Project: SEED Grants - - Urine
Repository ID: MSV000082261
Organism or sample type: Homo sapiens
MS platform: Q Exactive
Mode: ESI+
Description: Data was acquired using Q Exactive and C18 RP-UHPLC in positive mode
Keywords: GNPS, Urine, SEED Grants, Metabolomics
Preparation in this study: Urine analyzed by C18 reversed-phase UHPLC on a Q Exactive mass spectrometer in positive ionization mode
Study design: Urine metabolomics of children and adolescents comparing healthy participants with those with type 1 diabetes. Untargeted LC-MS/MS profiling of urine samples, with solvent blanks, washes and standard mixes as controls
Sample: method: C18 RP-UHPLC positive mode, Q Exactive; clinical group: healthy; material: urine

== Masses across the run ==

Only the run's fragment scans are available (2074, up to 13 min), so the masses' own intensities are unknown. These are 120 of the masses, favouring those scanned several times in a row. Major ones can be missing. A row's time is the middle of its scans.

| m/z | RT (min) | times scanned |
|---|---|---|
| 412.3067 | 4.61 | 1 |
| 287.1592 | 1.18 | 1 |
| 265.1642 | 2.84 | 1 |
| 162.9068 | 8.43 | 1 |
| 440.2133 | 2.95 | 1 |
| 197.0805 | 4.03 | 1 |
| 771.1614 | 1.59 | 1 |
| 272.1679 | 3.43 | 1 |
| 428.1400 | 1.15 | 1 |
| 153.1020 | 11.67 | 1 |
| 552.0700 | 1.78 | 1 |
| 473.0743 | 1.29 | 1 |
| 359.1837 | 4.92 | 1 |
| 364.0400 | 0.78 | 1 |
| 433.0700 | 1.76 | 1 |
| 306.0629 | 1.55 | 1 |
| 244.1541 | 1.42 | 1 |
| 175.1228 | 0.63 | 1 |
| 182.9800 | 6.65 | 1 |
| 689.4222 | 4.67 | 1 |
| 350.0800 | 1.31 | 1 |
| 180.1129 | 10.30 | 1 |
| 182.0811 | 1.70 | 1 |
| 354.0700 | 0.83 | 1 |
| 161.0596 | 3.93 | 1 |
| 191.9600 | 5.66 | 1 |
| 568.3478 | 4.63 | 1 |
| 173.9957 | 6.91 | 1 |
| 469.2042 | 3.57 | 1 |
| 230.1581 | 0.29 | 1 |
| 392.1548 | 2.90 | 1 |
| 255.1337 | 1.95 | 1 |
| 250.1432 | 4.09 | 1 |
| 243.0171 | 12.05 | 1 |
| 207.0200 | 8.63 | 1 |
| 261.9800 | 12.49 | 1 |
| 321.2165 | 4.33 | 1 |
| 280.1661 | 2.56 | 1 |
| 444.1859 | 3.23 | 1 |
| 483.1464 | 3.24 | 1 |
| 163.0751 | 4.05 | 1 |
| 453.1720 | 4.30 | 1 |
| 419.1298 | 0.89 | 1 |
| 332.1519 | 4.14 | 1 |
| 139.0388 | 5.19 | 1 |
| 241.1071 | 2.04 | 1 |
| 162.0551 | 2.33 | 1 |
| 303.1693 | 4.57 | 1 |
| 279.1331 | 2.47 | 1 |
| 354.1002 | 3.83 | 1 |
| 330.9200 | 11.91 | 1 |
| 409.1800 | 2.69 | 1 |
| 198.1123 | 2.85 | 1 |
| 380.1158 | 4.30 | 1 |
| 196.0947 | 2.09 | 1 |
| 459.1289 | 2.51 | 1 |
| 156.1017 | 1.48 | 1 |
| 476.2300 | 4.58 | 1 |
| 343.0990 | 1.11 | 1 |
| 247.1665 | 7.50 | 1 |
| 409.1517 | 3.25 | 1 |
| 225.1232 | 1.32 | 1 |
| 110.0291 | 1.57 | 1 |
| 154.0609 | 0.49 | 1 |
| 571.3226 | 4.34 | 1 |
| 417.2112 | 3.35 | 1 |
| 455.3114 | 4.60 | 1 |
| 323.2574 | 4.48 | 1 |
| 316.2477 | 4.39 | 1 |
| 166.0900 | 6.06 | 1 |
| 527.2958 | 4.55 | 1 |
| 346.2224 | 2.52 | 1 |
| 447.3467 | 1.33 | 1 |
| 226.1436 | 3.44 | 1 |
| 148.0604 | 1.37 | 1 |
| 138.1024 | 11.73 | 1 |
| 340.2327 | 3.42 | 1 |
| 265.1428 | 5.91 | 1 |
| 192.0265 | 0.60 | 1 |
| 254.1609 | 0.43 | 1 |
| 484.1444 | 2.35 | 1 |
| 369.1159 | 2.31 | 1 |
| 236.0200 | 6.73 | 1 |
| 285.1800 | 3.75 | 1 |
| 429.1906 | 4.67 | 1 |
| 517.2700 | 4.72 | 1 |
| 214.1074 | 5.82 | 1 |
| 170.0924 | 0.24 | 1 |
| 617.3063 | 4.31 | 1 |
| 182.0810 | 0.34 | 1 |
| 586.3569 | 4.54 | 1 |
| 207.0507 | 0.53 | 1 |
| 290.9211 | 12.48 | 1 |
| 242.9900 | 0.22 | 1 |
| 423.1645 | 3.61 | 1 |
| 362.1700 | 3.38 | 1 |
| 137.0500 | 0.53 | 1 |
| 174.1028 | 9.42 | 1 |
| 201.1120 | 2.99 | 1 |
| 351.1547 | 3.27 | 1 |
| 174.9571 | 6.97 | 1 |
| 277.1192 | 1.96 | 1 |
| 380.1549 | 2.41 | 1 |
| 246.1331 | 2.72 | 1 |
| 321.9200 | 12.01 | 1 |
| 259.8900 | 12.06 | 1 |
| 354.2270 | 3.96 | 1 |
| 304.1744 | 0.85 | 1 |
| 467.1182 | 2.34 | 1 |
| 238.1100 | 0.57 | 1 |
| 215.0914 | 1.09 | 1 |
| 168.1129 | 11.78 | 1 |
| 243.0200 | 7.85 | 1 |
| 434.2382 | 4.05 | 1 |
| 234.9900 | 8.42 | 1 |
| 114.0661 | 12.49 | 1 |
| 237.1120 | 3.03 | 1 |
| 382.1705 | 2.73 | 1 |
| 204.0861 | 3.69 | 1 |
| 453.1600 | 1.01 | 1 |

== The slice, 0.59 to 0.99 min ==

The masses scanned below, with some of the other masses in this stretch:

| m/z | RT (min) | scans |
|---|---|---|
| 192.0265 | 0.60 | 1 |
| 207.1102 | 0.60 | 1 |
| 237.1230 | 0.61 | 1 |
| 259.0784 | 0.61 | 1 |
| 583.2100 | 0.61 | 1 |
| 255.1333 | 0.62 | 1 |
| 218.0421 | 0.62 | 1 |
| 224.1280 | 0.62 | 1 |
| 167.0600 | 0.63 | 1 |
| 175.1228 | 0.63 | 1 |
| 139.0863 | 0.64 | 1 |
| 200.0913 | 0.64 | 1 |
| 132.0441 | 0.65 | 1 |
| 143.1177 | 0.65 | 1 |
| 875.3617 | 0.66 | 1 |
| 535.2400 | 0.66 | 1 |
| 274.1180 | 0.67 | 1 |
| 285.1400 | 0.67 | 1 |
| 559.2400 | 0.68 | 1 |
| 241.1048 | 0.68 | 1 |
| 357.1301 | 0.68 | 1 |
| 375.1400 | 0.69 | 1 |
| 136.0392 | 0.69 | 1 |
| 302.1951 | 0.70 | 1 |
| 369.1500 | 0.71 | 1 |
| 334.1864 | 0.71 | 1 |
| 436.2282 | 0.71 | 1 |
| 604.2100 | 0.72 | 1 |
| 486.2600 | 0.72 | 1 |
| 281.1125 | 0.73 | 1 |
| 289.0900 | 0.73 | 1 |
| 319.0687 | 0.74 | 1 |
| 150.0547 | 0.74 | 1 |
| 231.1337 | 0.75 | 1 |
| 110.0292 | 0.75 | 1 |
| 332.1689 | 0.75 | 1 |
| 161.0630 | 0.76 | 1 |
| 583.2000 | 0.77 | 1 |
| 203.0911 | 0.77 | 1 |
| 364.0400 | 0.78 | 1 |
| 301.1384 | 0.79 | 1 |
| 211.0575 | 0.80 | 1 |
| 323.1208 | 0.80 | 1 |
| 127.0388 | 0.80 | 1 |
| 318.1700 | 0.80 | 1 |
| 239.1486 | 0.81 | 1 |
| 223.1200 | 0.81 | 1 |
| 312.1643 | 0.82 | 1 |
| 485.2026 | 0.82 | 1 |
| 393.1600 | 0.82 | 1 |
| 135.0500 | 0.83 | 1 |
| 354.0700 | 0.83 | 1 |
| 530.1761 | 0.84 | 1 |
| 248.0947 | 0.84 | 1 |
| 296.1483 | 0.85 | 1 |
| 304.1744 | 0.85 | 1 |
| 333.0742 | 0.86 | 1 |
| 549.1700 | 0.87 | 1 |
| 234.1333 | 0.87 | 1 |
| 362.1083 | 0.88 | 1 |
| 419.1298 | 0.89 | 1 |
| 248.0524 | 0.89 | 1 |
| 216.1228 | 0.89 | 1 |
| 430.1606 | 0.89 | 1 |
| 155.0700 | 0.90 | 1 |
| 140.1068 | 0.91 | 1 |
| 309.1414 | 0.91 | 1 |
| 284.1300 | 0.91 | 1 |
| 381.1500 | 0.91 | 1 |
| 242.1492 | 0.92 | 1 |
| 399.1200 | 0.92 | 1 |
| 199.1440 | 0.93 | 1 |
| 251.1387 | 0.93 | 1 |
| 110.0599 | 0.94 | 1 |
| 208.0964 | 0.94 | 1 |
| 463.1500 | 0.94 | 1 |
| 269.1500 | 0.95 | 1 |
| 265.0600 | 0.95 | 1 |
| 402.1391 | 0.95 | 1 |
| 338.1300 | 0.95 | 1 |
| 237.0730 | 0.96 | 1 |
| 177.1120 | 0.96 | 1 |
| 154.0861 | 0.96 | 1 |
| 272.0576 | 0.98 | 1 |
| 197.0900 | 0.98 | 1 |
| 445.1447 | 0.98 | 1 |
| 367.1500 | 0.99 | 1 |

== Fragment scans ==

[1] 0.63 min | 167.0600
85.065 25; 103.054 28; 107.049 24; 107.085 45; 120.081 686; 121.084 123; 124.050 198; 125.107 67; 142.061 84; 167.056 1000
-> Formula: undetermined. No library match.

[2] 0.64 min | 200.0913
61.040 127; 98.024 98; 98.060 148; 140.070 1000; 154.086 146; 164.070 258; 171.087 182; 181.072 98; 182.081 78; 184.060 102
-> Losses from the precursor: 2 H2O to 164.070, CH2O2 to 154.086, C2H4O2 to 140.070. Likely formula C9H13NO4 ([M+H]+, ion C9H14NO4+).

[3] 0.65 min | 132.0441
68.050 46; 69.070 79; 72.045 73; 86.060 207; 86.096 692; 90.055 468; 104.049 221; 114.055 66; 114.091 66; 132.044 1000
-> Losses from the precursor: CO to 104.049. Ion formula probably C8H6NO+. May be an in-source fragment.

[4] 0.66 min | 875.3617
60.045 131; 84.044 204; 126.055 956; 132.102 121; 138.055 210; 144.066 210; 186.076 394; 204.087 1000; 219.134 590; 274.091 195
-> Assigned product ions: 204.087 C8H14NO5+, 126.055 C6H8NO2+. Ion formula probably C34H59N4O22+.

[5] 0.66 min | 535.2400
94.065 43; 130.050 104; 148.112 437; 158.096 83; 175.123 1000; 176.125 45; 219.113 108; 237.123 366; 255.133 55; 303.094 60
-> Fragments with one fitting formula: 158.096 C11H12N+, 148.112 C10H14N+, 130.050 C5H8NO3+. Formula: undetermined. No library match.

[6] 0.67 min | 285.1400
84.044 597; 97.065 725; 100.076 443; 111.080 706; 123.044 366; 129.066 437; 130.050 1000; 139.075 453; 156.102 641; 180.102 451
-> Fragments with one fitting formula: 130.050 C5H8NO3+, 129.066 C5H9N2O2+, 111.080 C7H11O+, 84.044 C4H6NO+. Formula: undetermined. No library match.

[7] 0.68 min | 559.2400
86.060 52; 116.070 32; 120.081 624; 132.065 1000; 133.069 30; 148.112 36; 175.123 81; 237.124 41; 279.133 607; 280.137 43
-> Fragments with one fitting formula: 132.065 C5H10NO3+, 120.081 C8H10N+, 86.060 C4H8NO+. Formula: undetermined. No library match.

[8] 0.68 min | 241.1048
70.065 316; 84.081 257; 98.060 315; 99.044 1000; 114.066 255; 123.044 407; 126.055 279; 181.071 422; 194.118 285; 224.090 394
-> Fragments with one fitting formula: 99.044 C5H7O2+, 98.060 C5H8NO+, 84.081 C5H10N+, 70.065 C4H8N+. Formula: undetermined. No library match.

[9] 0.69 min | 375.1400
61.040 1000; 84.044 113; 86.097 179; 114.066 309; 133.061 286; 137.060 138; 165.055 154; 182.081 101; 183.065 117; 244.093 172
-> Ion formula probably C15H23N2O9+. This ion alone may not settle the call.

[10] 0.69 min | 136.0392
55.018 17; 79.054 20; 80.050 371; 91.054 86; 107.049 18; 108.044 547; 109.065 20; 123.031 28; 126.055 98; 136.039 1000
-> Losses from the precursor: CO to 108.044. Tentatively 5-Aminosalicylic acid, Nc1ccc(O)c(C(=O)O)c1 (C7H7NO3, [M+H-H2O]+). Likely class: Benzene and substituted derivatives.
Candidates for C7H7NO3 [M+H-H2O]+, with the chance of each: 5-Aminosalicylic acid, Nc1ccc(O)c(C(=O)O)c1: 0.65; 3-Hydroxyanthranilic acid, Nc1c(O)cccc1C(=O)O: 0.06; 3-aminosalicylic acid, Nc1cccc(C(=O)O)c1O: 0.04; something else: 0.25

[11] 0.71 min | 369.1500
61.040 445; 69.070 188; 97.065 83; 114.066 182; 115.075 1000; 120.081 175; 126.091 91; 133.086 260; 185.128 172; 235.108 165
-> Fragments with one fitting formula: 133.086 C6H13O3+, 120.081 C8H10N+, 115.075 C6H11O2+, 114.066 C4H8N3O+, 69.070 C5H9+. Formula: undetermined. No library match.

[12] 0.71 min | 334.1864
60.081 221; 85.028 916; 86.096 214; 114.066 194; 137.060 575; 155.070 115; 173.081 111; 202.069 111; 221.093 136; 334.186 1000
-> Likely the lipid CAR 8:1;O3 (C15H27NO7, [M+H]+).

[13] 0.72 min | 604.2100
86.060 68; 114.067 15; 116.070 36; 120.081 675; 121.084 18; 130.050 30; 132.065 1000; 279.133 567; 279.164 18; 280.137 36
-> Fragments with one fitting formula: 132.065 C5H10NO3+, 120.081 C8H10N+, 86.060 C4H8NO+. Formula: undetermined. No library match.

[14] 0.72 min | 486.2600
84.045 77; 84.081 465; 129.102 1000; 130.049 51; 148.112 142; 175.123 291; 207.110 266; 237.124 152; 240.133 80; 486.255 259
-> Fragments with one fitting formula: 148.112 C10H14N+, 130.049 C5H8NO3+, 129.102 C6H13N2O+, 84.081 C5H10N+, 84.045 C4H6NO+. Formula: undetermined. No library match.

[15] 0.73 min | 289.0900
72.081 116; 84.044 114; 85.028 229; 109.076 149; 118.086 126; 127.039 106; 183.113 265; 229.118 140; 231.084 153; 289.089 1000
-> Fragments with one fitting formula: 118.086 C5H12NO2+, 109.076 C6H9N2+, 85.028 C4H5O2+, 84.044 C4H6NO+, 72.081 C4H10N+. Formula: undetermined. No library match.

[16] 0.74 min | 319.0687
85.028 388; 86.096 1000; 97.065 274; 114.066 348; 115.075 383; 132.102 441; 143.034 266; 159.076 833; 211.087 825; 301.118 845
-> Likely formula C13H16N2O5 ([M+K]+, ion C13H16KN2O5+). This ion alone may not settle the call.

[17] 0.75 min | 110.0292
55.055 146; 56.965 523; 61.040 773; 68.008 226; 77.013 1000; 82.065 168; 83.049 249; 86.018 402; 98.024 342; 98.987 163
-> Formula: undetermined. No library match.

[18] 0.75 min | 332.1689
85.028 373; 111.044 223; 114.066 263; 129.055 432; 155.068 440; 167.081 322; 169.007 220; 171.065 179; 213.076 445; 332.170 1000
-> Likely formula C15H25NO7 ([M+H]+, ion C15H26NO7+).

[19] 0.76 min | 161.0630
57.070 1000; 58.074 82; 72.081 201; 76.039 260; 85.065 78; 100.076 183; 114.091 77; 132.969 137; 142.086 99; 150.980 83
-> Ion formula probably C7H13O2S+. This ion alone may not settle the call.

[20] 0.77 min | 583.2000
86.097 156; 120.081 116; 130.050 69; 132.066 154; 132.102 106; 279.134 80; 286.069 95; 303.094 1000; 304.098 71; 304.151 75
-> Appears at about the same time as scan 16, and the two masses fit one molecule, C13H16N2O5, as [M+K]+ there and [2M+Na]+ here. That would make the ion C26H32N4NaO10+.

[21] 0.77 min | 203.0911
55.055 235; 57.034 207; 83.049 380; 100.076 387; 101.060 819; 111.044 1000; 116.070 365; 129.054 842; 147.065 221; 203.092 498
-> Losses from the precursor: C6H10O4 to 57.034. Fragments with one fitting formula: 129.054 C6H9O3+, 111.044 C6H7O2+, 101.060 C5H9O2+, 100.076 C5H10NO+, 83.049 C5H7O+. Formula: undetermined. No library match.

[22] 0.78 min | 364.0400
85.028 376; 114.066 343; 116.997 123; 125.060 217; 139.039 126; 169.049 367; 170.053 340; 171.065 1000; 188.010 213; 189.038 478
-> Fragments with one fitting formula: 125.060 C7H9O2+, 114.066 C4H8N3O+, 85.028 C4H5O2+. Formula: undetermined. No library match.

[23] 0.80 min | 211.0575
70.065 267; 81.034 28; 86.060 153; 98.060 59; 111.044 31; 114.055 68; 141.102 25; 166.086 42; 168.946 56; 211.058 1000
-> Fragments with one fitting formula: 111.044 C6H7O2+, 81.034 C5H5O+. Formula: undetermined. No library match.

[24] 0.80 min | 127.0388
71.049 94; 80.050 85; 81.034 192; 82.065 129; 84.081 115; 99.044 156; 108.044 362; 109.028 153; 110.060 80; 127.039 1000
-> Losses from the precursor: H2O to 109.028, CO to 99.044, CH2O2 to 81.034. Fragments with one fitting formula: 109.028 C6H5O2+, 99.044 C5H7O2+, 81.034 C5H5O+, 71.049 C4H7O+. Formula: undetermined. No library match.

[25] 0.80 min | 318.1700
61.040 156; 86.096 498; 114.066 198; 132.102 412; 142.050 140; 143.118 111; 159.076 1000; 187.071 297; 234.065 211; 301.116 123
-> Ion formula C18H24NO4+; adduct and structure open. A better scan would help confirm this. Much of the strong signal is not assigned to this ion.

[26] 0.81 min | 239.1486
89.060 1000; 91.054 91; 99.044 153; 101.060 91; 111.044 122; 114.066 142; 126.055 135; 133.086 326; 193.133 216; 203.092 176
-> Tentatively pentaethylene glycol, OCCOCCOCCOCCOCCO or a related isomer (C10H22O6, [M+H]+).
Candidates for C10H22O6 [M+H]+, with the chance of each: pentaethylene glycol, OCCOCCOCCOCCOCCO: 0.50; something else: 0.50

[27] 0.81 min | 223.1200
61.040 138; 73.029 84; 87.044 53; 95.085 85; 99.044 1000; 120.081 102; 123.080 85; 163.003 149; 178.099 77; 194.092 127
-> Fragments with one fitting formula: 120.081 C8H10N+, 95.085 C7H11+, 87.044 C4H7O2+, 73.029 C3H5O2+. Formula: undetermined. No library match.

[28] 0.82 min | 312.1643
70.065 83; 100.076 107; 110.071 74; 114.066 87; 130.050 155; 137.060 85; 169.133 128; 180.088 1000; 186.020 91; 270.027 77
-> Ion formula probably C12H26NO8+. The call may need more than this one scan.

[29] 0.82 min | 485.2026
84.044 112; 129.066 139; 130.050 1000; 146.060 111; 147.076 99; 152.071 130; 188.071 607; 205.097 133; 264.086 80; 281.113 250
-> Likely formula C24H28N4O7 ([M+H]+, ion C24H29N4O7+). Likely class: Carboxylic acids and derivatives.

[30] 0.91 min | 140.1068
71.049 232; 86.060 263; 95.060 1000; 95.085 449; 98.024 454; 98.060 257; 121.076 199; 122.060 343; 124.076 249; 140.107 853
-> Losses from the precursor: C3H6 to 98.060, CH3NO to 95.085. Assigned ions: 124.076 C7H10NO+, 98.060 C5H8NO+, 95.085 C7H11+, 86.060 C4H8NO+. Ion formula probably C8H14NO+.

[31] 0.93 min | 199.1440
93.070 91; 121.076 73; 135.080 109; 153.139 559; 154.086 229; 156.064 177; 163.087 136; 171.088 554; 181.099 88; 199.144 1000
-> Losses from the precursor: C2H7N to 154.086, CH2O2 to 153.139. Ion formula C10H19N2O2+; adduct and structure open.

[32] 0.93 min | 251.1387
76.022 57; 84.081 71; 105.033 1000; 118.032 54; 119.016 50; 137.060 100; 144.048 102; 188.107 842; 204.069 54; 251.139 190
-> [M+H]+ of C13H18N2O3, probably 2-amino-6-(phenylformamido)hexanoic acid, NC(CCCCNC(=O)c1ccccc1)C(=O)O. Likely class: Carboxylic acids and derivatives.
Candidates for C13H18N2O3 [M+H]+, with the chance of each: 2-amino-6-(phenylformamido)hexanoic acid, NC(CCCCNC(=O)c1ccccc1)C(=O)O: 0.72; 6-amino-2-benzamidohexanoic acid, NCCCCC(NC(=O)c1ccccc1)C(=O)O: 0.05; something else: 0.23

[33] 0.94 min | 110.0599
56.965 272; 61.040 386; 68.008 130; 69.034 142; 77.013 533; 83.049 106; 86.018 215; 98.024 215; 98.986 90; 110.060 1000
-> Losses from the precursor: HCN to 83.049. Ion formula probably C6H8NO+. Much of the strong signal is not assigned to this ion.

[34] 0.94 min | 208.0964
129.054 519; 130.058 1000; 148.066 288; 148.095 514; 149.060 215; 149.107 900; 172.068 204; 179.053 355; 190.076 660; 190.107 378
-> Ion formula probably C11H14NO3+. This ion alone may not settle the call. Much of the strong signal is not assigned to this ion.

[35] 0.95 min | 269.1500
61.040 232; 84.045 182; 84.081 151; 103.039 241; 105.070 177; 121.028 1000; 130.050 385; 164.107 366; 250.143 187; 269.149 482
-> Likely formula C13H20N2O4 ([M+H]+, ion C13H21N2O4+). A better scan would help confirm this.

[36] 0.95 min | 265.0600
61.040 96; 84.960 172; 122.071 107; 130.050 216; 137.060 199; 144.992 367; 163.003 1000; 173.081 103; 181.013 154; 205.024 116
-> Fragments with one fitting formula: 130.050 C5H8NO3+, 122.071 C6H8N3+. Formula: undetermined. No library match.

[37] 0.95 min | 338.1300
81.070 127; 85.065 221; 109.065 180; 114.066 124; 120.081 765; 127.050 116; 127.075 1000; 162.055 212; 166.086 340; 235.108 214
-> Fragments with one fitting formula: 127.075 C7H11O2+, 120.081 C8H10N+, 109.065 C7H9O+, 85.065 C5H9O+, 81.070 C6H9+. Ranked ion formulas (unconfirmed): C10H20N5O8+ 0.37. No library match.

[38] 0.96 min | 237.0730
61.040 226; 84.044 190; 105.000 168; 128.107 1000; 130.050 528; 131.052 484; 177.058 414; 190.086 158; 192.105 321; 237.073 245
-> Ion formula C10H14NaO5+; adduct and structure open. This ion alone may not settle the call. Much of the strong signal is not assigned to this ion.

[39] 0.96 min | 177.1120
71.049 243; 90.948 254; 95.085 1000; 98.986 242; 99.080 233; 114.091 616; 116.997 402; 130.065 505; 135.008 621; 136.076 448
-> Likely formula C8H16O4 ([M+H]+, ion C8H17O4+). Much of the strong signal is not assigned to this ion.

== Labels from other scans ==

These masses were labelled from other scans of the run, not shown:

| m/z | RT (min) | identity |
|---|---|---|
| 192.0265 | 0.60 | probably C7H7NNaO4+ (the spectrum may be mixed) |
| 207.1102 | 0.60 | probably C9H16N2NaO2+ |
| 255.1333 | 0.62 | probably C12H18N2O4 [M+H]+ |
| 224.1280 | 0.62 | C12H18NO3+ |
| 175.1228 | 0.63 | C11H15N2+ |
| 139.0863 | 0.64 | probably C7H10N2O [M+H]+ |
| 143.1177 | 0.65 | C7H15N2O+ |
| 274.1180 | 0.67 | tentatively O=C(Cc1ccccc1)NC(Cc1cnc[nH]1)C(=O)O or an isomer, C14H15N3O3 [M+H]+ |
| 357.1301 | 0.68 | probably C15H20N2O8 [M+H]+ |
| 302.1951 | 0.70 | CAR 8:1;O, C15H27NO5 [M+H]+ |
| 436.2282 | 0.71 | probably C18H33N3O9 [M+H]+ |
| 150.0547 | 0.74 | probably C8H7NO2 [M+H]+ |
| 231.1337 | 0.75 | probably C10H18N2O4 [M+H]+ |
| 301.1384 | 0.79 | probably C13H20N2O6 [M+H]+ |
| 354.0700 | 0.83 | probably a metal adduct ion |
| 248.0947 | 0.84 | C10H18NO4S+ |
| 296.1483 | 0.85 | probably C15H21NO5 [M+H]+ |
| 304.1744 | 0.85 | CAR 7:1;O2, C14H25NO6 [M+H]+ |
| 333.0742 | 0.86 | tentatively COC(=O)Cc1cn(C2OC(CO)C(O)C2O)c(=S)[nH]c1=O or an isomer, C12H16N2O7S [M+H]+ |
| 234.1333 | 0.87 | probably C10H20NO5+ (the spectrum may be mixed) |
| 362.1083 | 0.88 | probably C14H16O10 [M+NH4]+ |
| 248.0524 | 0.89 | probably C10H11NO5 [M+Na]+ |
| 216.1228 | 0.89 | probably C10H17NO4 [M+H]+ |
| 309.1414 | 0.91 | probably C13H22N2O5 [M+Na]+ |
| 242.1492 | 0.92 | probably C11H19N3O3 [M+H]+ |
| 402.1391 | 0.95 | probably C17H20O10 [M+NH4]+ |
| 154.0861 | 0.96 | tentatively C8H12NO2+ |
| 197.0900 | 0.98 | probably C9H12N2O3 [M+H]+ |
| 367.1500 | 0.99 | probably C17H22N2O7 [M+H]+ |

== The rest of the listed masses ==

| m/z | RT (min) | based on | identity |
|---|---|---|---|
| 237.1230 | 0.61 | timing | probably [M+H-H2O]+ of the molecule that gives 255.1333 (C12H18N2O4) |
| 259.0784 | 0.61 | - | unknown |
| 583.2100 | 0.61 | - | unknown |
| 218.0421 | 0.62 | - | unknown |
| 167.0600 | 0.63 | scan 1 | unknown |
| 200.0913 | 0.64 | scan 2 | probably C9H13NO4 [M+H]+ |
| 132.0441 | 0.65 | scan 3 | tentatively C8H6NO+ |
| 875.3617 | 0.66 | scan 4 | tentatively C34H59N4O22+ |
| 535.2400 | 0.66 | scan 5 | unknown |
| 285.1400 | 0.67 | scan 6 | unknown |
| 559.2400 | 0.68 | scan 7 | unknown |
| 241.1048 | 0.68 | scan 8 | unknown |
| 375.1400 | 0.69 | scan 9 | tentatively C15H23N2O9+ |
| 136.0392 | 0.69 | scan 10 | tentatively 5-Aminosalicylic acid, C7H7NO3 [M+H-H2O]+ |
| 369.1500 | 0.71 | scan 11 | unknown |
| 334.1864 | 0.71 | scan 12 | likely CAR 8:1;O3, C15H27NO7 [M+H]+ |
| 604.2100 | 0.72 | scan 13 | unknown |
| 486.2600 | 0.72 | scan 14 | unknown |
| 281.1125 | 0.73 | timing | probably [M+H]+ of the molecule that gives 319.0687 (C13H16N2O5) |
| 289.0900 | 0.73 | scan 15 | unknown |
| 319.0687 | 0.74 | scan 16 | probably C13H16N2O5 [M+K]+ |
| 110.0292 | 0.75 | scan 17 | unknown |
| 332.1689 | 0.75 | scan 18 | probably C15H25NO7 [M+H]+ |
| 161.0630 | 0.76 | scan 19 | tentatively C7H13O2S+ |
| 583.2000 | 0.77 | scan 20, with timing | probably [2M+Na]+ of the molecule that gives 319.0687 (C13H16N2O5) |
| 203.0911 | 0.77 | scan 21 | unknown |
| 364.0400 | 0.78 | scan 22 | unknown |
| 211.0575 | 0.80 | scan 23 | unknown |
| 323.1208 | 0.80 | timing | probably [M+Na]+ of the molecule that gives 301.1384 (C13H20N2O6) |
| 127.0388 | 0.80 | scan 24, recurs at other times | unknown (perhaps background, or a peak's tail) |
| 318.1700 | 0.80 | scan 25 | probably C18H24NO4+ (the spectrum may be mixed) |
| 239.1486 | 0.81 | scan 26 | tentatively pentaethylene glycol or an isomer, C10H22O6 [M+H]+, usually a lab contaminant |
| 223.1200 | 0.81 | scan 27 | unknown |
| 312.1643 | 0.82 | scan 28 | tentatively C12H26NO8+ |
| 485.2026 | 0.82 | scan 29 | probably C24H28N4O7 [M+H]+ |
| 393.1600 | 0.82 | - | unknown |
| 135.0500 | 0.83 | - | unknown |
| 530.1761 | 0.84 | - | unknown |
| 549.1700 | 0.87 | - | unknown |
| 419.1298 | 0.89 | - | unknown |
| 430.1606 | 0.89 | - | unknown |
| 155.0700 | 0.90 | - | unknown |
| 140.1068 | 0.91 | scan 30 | tentatively C8H14NO+ |
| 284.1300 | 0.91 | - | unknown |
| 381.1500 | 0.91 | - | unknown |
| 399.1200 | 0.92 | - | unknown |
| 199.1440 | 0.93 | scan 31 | C10H19N2O2+ |
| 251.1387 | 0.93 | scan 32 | likely 2-amino-6-(phenylformamido)hexanoic acid, C13H18N2O3 [M+H]+ |
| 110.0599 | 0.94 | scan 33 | tentatively C6H8NO+ (the spectrum may be mixed) |
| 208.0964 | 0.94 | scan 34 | tentatively C11H14NO3+ (the spectrum may be mixed) |
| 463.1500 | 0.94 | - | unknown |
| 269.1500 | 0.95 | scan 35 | probably C13H20N2O4 [M+H]+ |
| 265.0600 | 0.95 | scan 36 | unknown |
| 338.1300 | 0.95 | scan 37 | unknown |
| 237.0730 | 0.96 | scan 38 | probably C10H14NaO5+ (the spectrum may be mixed) |
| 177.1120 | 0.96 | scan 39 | probably C8H16O4 [M+H]+ (the spectrum may be mixed) |
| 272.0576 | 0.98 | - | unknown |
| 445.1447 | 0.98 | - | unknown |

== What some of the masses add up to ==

- At 0.62 min, 2 masses probably come from one molecule, C12H18N2O4: 255.1333 [M+H]+ and 237.1230 [M+H-H2O]+.
- At 0.74 min, 3 masses probably come from one molecule, C13H16N2O5: 319.0687 [M+K]+, 281.1125 [M+H]+ and 583.2000 [2M+Na]+.
- At 0.79 min, 2 masses probably come from one molecule, C13H20N2O6: 301.1384 [M+H]+ and 323.1208 [M+Na]+.